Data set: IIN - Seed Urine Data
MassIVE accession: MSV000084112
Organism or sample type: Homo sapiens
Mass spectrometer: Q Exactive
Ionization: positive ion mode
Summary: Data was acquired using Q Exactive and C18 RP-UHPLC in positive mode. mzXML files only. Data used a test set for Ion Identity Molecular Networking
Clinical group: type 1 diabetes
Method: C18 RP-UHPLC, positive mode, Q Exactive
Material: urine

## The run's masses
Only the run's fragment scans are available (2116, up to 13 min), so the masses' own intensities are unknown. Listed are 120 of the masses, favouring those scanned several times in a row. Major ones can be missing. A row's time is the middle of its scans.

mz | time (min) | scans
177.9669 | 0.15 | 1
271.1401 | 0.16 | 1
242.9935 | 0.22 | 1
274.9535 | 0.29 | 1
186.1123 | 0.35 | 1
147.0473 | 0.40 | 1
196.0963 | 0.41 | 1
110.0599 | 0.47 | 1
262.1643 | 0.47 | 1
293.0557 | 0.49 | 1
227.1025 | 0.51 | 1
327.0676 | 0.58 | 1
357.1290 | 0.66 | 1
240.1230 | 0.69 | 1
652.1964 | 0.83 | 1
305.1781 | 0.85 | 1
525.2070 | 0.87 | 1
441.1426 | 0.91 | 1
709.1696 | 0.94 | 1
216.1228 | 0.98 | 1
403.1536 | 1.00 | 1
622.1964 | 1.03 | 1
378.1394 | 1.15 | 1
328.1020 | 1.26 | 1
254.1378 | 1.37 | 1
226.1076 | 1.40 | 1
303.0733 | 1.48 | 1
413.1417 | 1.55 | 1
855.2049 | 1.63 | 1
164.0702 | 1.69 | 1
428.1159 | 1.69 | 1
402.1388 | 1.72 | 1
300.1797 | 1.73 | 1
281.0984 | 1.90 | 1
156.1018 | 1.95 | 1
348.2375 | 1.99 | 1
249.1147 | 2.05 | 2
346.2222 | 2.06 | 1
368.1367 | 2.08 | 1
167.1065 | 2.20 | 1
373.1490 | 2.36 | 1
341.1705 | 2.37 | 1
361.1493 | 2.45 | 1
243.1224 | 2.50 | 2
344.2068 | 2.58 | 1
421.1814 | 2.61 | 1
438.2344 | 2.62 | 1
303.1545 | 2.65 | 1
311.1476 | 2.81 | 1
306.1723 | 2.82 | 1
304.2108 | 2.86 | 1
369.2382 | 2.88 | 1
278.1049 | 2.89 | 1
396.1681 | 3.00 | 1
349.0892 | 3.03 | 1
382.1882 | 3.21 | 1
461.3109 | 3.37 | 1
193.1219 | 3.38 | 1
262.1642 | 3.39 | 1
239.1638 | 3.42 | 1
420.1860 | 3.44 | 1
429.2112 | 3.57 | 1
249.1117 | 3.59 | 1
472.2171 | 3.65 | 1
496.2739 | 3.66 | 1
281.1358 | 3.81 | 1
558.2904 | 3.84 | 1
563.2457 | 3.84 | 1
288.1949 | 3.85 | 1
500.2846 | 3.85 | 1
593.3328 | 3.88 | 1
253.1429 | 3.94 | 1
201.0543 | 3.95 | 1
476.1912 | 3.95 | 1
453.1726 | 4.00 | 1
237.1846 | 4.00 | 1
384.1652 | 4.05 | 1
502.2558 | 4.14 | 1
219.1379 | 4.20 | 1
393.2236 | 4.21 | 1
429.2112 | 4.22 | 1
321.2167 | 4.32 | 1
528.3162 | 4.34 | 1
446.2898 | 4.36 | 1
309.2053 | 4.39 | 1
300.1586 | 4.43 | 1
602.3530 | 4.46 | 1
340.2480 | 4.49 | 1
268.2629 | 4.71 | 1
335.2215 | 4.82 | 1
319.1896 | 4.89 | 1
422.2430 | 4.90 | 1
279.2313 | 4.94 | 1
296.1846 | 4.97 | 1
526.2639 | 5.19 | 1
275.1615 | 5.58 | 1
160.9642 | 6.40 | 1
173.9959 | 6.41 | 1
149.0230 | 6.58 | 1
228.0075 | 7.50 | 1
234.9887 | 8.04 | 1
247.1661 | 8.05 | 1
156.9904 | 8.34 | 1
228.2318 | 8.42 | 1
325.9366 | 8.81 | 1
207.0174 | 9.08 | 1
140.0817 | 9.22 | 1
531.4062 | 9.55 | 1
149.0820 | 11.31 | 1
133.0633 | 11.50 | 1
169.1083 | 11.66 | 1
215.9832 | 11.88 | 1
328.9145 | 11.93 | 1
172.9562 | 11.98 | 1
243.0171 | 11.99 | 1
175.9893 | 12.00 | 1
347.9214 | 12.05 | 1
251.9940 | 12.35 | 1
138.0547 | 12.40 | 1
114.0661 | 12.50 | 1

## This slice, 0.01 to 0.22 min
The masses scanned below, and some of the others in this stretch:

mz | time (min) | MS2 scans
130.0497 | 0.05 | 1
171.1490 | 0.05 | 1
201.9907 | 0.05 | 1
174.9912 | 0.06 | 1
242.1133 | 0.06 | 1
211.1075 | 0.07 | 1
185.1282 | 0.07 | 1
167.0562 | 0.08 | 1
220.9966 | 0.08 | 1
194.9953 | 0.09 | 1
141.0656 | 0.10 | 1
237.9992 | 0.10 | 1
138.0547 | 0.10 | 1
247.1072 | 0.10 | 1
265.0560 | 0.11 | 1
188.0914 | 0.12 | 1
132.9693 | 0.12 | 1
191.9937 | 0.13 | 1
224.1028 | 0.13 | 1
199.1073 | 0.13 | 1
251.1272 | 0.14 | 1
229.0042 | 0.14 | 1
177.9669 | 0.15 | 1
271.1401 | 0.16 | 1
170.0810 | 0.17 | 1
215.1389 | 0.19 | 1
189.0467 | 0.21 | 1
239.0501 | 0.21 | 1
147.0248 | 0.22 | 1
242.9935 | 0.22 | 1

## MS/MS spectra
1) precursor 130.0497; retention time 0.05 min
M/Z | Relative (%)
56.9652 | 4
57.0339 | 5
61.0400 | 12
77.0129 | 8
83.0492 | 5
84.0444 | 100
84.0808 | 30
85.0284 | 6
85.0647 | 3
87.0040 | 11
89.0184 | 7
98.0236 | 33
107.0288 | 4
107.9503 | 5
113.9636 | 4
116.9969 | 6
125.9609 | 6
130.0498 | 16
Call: C5H8NO3+; most likely C5H7NO3 as [M+H]+. No structure assigned.
Annotated peaks: 57.0339 C3H5O+ (loss of C2H3NO2); 84.0444 C4H6NO+ (loss of CH2O2); 85.0284 C4H5O2+ (loss of CH3NO); 98.0236 C4H4NO2+ (loss of CH4O); 130.0498 precursor

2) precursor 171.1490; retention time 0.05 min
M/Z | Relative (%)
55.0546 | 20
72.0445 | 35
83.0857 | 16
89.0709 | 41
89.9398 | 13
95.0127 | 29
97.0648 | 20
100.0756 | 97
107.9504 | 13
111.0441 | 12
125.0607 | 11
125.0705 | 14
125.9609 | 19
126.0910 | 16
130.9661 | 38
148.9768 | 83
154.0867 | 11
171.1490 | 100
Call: C9H19N2O+; most likely C9H18N2O as [M+H]+. No structure assigned. A better scan would help confirm this.
Annotated peaks: 55.0546 C4H7+; 72.0445 C3H6NO+ (loss of C6H13N); 83.0857 C6H11+ (loss of C3H8N2O); 89.0709 C3H9N2O+ (loss of C6H10); 97.0648 C6H9O+ (loss of C3H10N2); 100.0756 C5H10NO+ (loss of C4H9N); 126.0910 C7H12NO+ (loss of C2H7N); 171.1490 precursor

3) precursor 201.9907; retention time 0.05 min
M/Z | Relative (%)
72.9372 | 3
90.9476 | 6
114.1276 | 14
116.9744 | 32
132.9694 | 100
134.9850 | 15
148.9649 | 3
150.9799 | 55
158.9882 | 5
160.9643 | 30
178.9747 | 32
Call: Likely inorganic or metal-containing ion.

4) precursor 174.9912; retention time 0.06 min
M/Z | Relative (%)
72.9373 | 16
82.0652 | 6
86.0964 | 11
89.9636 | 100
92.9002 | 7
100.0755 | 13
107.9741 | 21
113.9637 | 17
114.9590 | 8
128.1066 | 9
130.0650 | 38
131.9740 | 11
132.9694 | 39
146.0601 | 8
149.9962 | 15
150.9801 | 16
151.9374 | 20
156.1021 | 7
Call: Likely inorganic or metal-containing ion.

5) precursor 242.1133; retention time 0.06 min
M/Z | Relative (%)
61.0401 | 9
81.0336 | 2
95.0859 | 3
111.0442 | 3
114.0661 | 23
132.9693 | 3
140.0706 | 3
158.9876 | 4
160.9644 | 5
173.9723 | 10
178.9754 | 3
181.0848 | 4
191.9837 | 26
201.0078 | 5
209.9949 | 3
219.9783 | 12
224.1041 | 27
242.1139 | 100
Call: By mass alone: 140.0706 C7H10NO2+, 114.0661 C4H8N3O+, 111.0442 C6H7O2+, 81.0336 C5H5O+.

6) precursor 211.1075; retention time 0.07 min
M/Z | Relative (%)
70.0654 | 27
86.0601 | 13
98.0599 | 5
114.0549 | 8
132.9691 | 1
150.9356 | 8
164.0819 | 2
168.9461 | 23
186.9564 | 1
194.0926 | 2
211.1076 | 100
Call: Tentatively Cyclic-Pro-hyp, O=C1C2CC(O)CN2C(=O)C2CCCN12 or a related isomer (C10H14N2O3, [M+H]+). Likely class: Carboxylic acids and derivatives. A better scan would help confirm this.
Annotated peaks: 70.0654 C4H8N+; 86.0601 C4H8NO+; 98.0599 C5H8NO+; 114.0549 C5H8NO2+ (loss of C5H7NO); 211.1076 precursor

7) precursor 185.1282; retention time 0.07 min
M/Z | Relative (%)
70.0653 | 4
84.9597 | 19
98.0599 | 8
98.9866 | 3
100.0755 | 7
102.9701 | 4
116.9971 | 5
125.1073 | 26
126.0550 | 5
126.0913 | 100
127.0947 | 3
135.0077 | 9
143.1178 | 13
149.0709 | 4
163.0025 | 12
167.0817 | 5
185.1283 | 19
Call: C9H17N2O2+; most likely C9H16N2O2 as [M+H]+. No structure assigned.
Annotated peaks: 70.0653 C4H8N+; 98.0599 C5H8NO+ (loss of C4H9NO); 100.0755 C5H10NO+ (loss of C4H7NO); 125.1073 C7H13N2+ (loss of C2H4O2); 126.0550 C6H8NO2+ (loss of C3H9N); 126.0913 C7H12NO+ (loss of C2H5NO); 143.1178 C7H15N2O+ (loss of C2H2O); 185.1283 precursor
Possible structures for C9H16N2O2 [M+H]+ (probability): N-[3-(2-oxopyrrolidin-1-yl)propyl]acetamide, CC(=O)NCCCN1CCCC1=O 46%; something else 54%

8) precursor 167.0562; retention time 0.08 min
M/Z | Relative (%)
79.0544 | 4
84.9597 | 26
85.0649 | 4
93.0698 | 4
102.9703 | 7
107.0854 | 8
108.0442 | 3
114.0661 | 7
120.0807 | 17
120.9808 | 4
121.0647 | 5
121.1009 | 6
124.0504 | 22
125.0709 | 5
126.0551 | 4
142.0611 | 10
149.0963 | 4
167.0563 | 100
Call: C6H7N4O2+; most likely C6H6N4O2 as [M+H]+. No structure assigned.

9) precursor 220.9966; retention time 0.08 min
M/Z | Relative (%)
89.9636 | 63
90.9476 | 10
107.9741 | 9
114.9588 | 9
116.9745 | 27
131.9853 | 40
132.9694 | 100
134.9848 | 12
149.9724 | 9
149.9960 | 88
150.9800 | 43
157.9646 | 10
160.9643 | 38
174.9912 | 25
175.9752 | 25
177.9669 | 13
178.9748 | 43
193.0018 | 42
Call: Likely inorganic or metal-containing ion.

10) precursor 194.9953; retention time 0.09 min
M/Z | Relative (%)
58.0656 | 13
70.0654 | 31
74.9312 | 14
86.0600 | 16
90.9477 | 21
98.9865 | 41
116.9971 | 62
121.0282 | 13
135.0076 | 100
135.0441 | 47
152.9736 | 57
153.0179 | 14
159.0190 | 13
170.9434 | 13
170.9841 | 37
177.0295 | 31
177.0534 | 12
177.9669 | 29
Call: Reads as calcium adduct ion (CaC2H8N4O2Cl+).

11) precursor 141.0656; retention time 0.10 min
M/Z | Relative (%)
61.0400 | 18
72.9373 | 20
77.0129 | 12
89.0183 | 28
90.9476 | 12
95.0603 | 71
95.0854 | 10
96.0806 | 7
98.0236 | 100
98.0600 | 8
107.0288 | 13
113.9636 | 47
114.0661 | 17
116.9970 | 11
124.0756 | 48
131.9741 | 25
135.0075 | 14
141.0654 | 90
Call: C6H9N2O2+; most likely C6H8N2O2 as [M+H]+. No structure assigned.

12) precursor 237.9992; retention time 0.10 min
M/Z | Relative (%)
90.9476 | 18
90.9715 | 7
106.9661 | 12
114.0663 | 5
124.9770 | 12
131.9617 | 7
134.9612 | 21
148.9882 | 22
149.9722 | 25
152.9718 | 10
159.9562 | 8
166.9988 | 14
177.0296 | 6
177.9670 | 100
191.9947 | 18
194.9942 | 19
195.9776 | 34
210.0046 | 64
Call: Likely inorganic or metal-containing ion.

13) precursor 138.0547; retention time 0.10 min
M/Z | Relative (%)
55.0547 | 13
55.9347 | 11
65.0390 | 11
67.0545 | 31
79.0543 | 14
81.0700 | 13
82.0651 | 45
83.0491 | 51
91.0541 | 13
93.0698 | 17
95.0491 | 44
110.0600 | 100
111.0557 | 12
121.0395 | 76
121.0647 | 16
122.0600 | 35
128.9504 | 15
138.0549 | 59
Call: Composition C7H8NO2+; not identified further.
Annotated peaks: 55.0547 C4H7+ (loss of C3HNO2); 65.0390 C5H5+ (loss of C2H3NO2); 67.0545 C5H7+ (loss of C2HNO2); 79.0543 C6H7+ (loss of CHNO2); 82.0651 C5H8N+ (loss of C2O2); 83.0491 C5H7O+ (loss of C2HNO); 95.0491 C6H7O+ (loss of HNCO); 110.0600 C6H8NO+ (loss of CO); 138.0549 precursor

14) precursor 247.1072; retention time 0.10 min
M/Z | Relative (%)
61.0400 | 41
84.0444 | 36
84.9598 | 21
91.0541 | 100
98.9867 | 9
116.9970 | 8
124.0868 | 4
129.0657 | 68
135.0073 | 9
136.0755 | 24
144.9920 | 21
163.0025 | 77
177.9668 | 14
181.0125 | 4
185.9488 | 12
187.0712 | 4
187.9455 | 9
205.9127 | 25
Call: [M+H]+ of C13H14N2O3; probably Antineoplaston A10, O=C1CCC(NC(=O)Cc2ccccc2)C(=O)N1 or a near isomer.
Annotated peaks: 84.0444 C4H6NO+; 91.0541 C7H7+; 129.0657 C5H9N2O2+; 136.0755 C8H10NO+
Possible structures for C13H14N2O3 [M+H]+ (probability): Antineoplaston A10, O=C1CCC(NC(=O)Cc2ccccc2)C(=O)N1 41%; O=C1CCC(NC(=O)C2=CC=CCC=C2)C(=O)N1 4%; something else 55%

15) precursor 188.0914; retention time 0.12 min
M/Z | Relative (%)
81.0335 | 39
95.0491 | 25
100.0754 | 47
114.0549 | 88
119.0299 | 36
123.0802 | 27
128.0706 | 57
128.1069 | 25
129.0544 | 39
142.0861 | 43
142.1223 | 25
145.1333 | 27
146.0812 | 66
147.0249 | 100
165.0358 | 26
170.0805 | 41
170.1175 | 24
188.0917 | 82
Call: C8H14NO4+; most likely C8H13NO4 as [M+H]+. No structure assigned.
Annotated peaks: 81.0335 C5H5O+; 95.0491 C6H7O+ (loss of C2H7NO3); 100.0754 C5H10NO+ (loss of C3H4O3); 114.0549 C5H8NO2+ (loss of C3H6O2); 128.0706 C6H10NO2+ (loss of C2H4O2); 129.0544 C6H9O3+ (loss of C2H5NO); 142.0861 C7H12NO2+ (loss of CH2O2); 146.0812 C6H12NO3+ (loss of C2H2O); 170.0805 C8H12NO3+ (loss of H2O); 188.0917 precursor

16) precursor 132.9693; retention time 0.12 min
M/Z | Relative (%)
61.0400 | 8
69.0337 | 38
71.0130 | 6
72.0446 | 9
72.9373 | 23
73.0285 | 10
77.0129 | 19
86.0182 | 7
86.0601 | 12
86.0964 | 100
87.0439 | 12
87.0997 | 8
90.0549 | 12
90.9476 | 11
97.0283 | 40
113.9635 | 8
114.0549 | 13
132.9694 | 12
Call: Unassigned.

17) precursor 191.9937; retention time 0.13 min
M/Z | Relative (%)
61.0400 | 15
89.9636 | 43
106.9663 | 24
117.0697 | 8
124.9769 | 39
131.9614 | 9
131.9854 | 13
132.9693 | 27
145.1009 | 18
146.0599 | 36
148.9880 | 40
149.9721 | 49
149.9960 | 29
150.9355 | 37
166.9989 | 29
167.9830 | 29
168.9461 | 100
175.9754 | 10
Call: Likely inorganic or metal-containing ion.

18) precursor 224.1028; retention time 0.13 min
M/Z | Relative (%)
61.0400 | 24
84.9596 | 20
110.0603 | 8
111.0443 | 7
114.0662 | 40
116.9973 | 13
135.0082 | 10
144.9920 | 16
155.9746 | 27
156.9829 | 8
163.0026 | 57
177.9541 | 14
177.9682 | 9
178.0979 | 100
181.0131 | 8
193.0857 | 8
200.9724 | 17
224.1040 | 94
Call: Best ion formula, uncertain: C10H14N3O3+. This ion alone may not settle the call.
Annotated peaks: 110.0603 C6H8NO+; 111.0443 C6H7O2+; 114.0662 C4H8N3O+; 178.0979 C9H12N3O+ (loss of CH2O2); 224.1040 precursor

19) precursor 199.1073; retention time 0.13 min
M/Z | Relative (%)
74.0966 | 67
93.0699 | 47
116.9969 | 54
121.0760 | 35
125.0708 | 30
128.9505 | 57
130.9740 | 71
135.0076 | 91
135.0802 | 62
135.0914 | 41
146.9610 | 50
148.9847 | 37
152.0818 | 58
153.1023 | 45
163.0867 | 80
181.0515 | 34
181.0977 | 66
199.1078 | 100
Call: Composition C9H15N2O3+; not identified further. A better scan would help confirm this.

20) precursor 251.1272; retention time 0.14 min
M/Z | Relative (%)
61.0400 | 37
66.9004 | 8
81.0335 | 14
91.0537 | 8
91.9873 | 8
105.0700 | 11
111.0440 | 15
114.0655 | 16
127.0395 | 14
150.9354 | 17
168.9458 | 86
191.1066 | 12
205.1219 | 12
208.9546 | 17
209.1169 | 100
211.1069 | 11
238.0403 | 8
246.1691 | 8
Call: Best ion formula, uncertain: C14H19O4+.

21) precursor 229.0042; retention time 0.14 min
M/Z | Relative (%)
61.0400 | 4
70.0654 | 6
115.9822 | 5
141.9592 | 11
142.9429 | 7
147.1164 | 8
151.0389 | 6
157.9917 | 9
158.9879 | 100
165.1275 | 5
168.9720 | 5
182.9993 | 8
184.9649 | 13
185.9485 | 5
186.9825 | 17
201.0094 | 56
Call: Precursor loses CO to 201.0094.

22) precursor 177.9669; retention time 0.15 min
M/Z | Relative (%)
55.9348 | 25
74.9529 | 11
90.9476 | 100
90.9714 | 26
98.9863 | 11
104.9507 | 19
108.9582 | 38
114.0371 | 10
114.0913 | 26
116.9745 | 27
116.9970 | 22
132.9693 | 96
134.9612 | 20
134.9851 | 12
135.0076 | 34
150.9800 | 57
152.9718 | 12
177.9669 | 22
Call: Likely inorganic or metal-containing ion.

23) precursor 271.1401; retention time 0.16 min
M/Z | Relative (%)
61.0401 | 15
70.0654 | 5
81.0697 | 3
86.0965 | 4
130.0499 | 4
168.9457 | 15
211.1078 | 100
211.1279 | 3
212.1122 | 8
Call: By mass alone: 70.0654 C4H8N+. Tentative formulas, best first: C11H19N4O4+ 0.16.

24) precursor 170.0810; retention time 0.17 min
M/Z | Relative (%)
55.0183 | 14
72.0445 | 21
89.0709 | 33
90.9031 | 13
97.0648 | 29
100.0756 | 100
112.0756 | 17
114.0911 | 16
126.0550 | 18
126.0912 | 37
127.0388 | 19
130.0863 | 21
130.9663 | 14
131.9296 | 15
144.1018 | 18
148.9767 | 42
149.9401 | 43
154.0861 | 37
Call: Best ion formula, uncertain: C8H12NO3+. A better scan would help confirm this.
Annotated peaks: 55.0183 C3H3O+; 72.0445 C3H6NO+ (loss of C5H6O2); 97.0648 C6H9O+ (loss of C2H3NO2); 100.0756 C5H10NO+ (loss of C3H2O2); 112.0756 C6H10NO+ (loss of C2H2O2); 114.0911 C6H12NO+ (loss of C2O2); 126.0550 C6H8NO2+ (loss of C2H4O); 126.0912 C7H12NO+ (loss of CO2); 127.0388 C6H7O3+ (loss of C2H5N)

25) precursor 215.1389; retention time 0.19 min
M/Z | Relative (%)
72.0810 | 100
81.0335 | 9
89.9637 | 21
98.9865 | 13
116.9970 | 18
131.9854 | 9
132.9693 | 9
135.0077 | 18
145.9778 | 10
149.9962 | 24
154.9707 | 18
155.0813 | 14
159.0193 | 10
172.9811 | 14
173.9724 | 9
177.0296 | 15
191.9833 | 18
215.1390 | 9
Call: Best ion formula, uncertain: C10H19N2O3+. A better scan would help confirm this. Some main peaks are unassigned, so the spectrum may be mixed.

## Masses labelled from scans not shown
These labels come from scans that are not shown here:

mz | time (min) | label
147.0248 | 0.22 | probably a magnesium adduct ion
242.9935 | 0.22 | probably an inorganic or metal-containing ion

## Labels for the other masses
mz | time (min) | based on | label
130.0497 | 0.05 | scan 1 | probably C5H7NO3 [M+H]+
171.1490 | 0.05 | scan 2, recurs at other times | probably C9H18N2O [M+H]+ (perhaps background, or a peak's tail)
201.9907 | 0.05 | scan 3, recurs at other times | probably an inorganic or metal-containing ion (perhaps background, or a peak's tail)
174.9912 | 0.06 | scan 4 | probably an inorganic or metal-containing ion
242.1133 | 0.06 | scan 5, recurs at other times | not assigned (perhaps background, or a peak's tail)
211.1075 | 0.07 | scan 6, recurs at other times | tentatively Cyclic-Pro-hyp or an isomer, C10H14N2O3 [M+H]+ (perhaps background, or a peak's tail)
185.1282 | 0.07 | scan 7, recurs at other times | probably C9H16N2O2 [M+H]+ (perhaps background, or a peak's tail)
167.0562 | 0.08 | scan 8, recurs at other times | probably C6H6N4O2 [M+H]+ (perhaps background, or a peak's tail)
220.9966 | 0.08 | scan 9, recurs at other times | probably an inorganic or metal-containing ion (perhaps background, or a peak's tail)
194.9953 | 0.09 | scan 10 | probably a calcium adduct ion
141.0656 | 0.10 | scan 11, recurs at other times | probably C6H8N2O2 [M+H]+ (perhaps background, or a peak's tail)
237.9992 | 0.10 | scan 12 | probably an inorganic or metal-containing ion
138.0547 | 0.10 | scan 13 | C7H8NO2+
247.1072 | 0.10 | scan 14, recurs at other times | likely Antineoplaston A10 or an isomer, C13H14N2O3 [M+H]+ (perhaps background, or a peak's tail)
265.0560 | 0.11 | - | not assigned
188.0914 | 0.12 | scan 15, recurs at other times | probably C8H13NO4 [M+H]+ (perhaps background, or a peak's tail)
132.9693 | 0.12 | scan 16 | not assigned
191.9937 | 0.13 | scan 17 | probably an inorganic or metal-containing ion
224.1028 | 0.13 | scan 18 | tentatively C10H14N3O3+
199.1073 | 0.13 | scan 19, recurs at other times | probably C9H15N2O3+ (perhaps background, or a peak's tail)
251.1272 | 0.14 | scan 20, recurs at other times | tentatively C14H19O4+ (perhaps background, or a peak's tail)
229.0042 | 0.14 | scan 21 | not assigned
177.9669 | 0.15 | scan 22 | probably an inorganic or metal-containing ion
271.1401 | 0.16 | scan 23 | not assigned
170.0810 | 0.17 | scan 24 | tentatively C8H12NO3+
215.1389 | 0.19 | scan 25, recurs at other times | tentatively C10H19N2O3+ (the spectrum may be mixed) (perhaps background, or a peak's tail)
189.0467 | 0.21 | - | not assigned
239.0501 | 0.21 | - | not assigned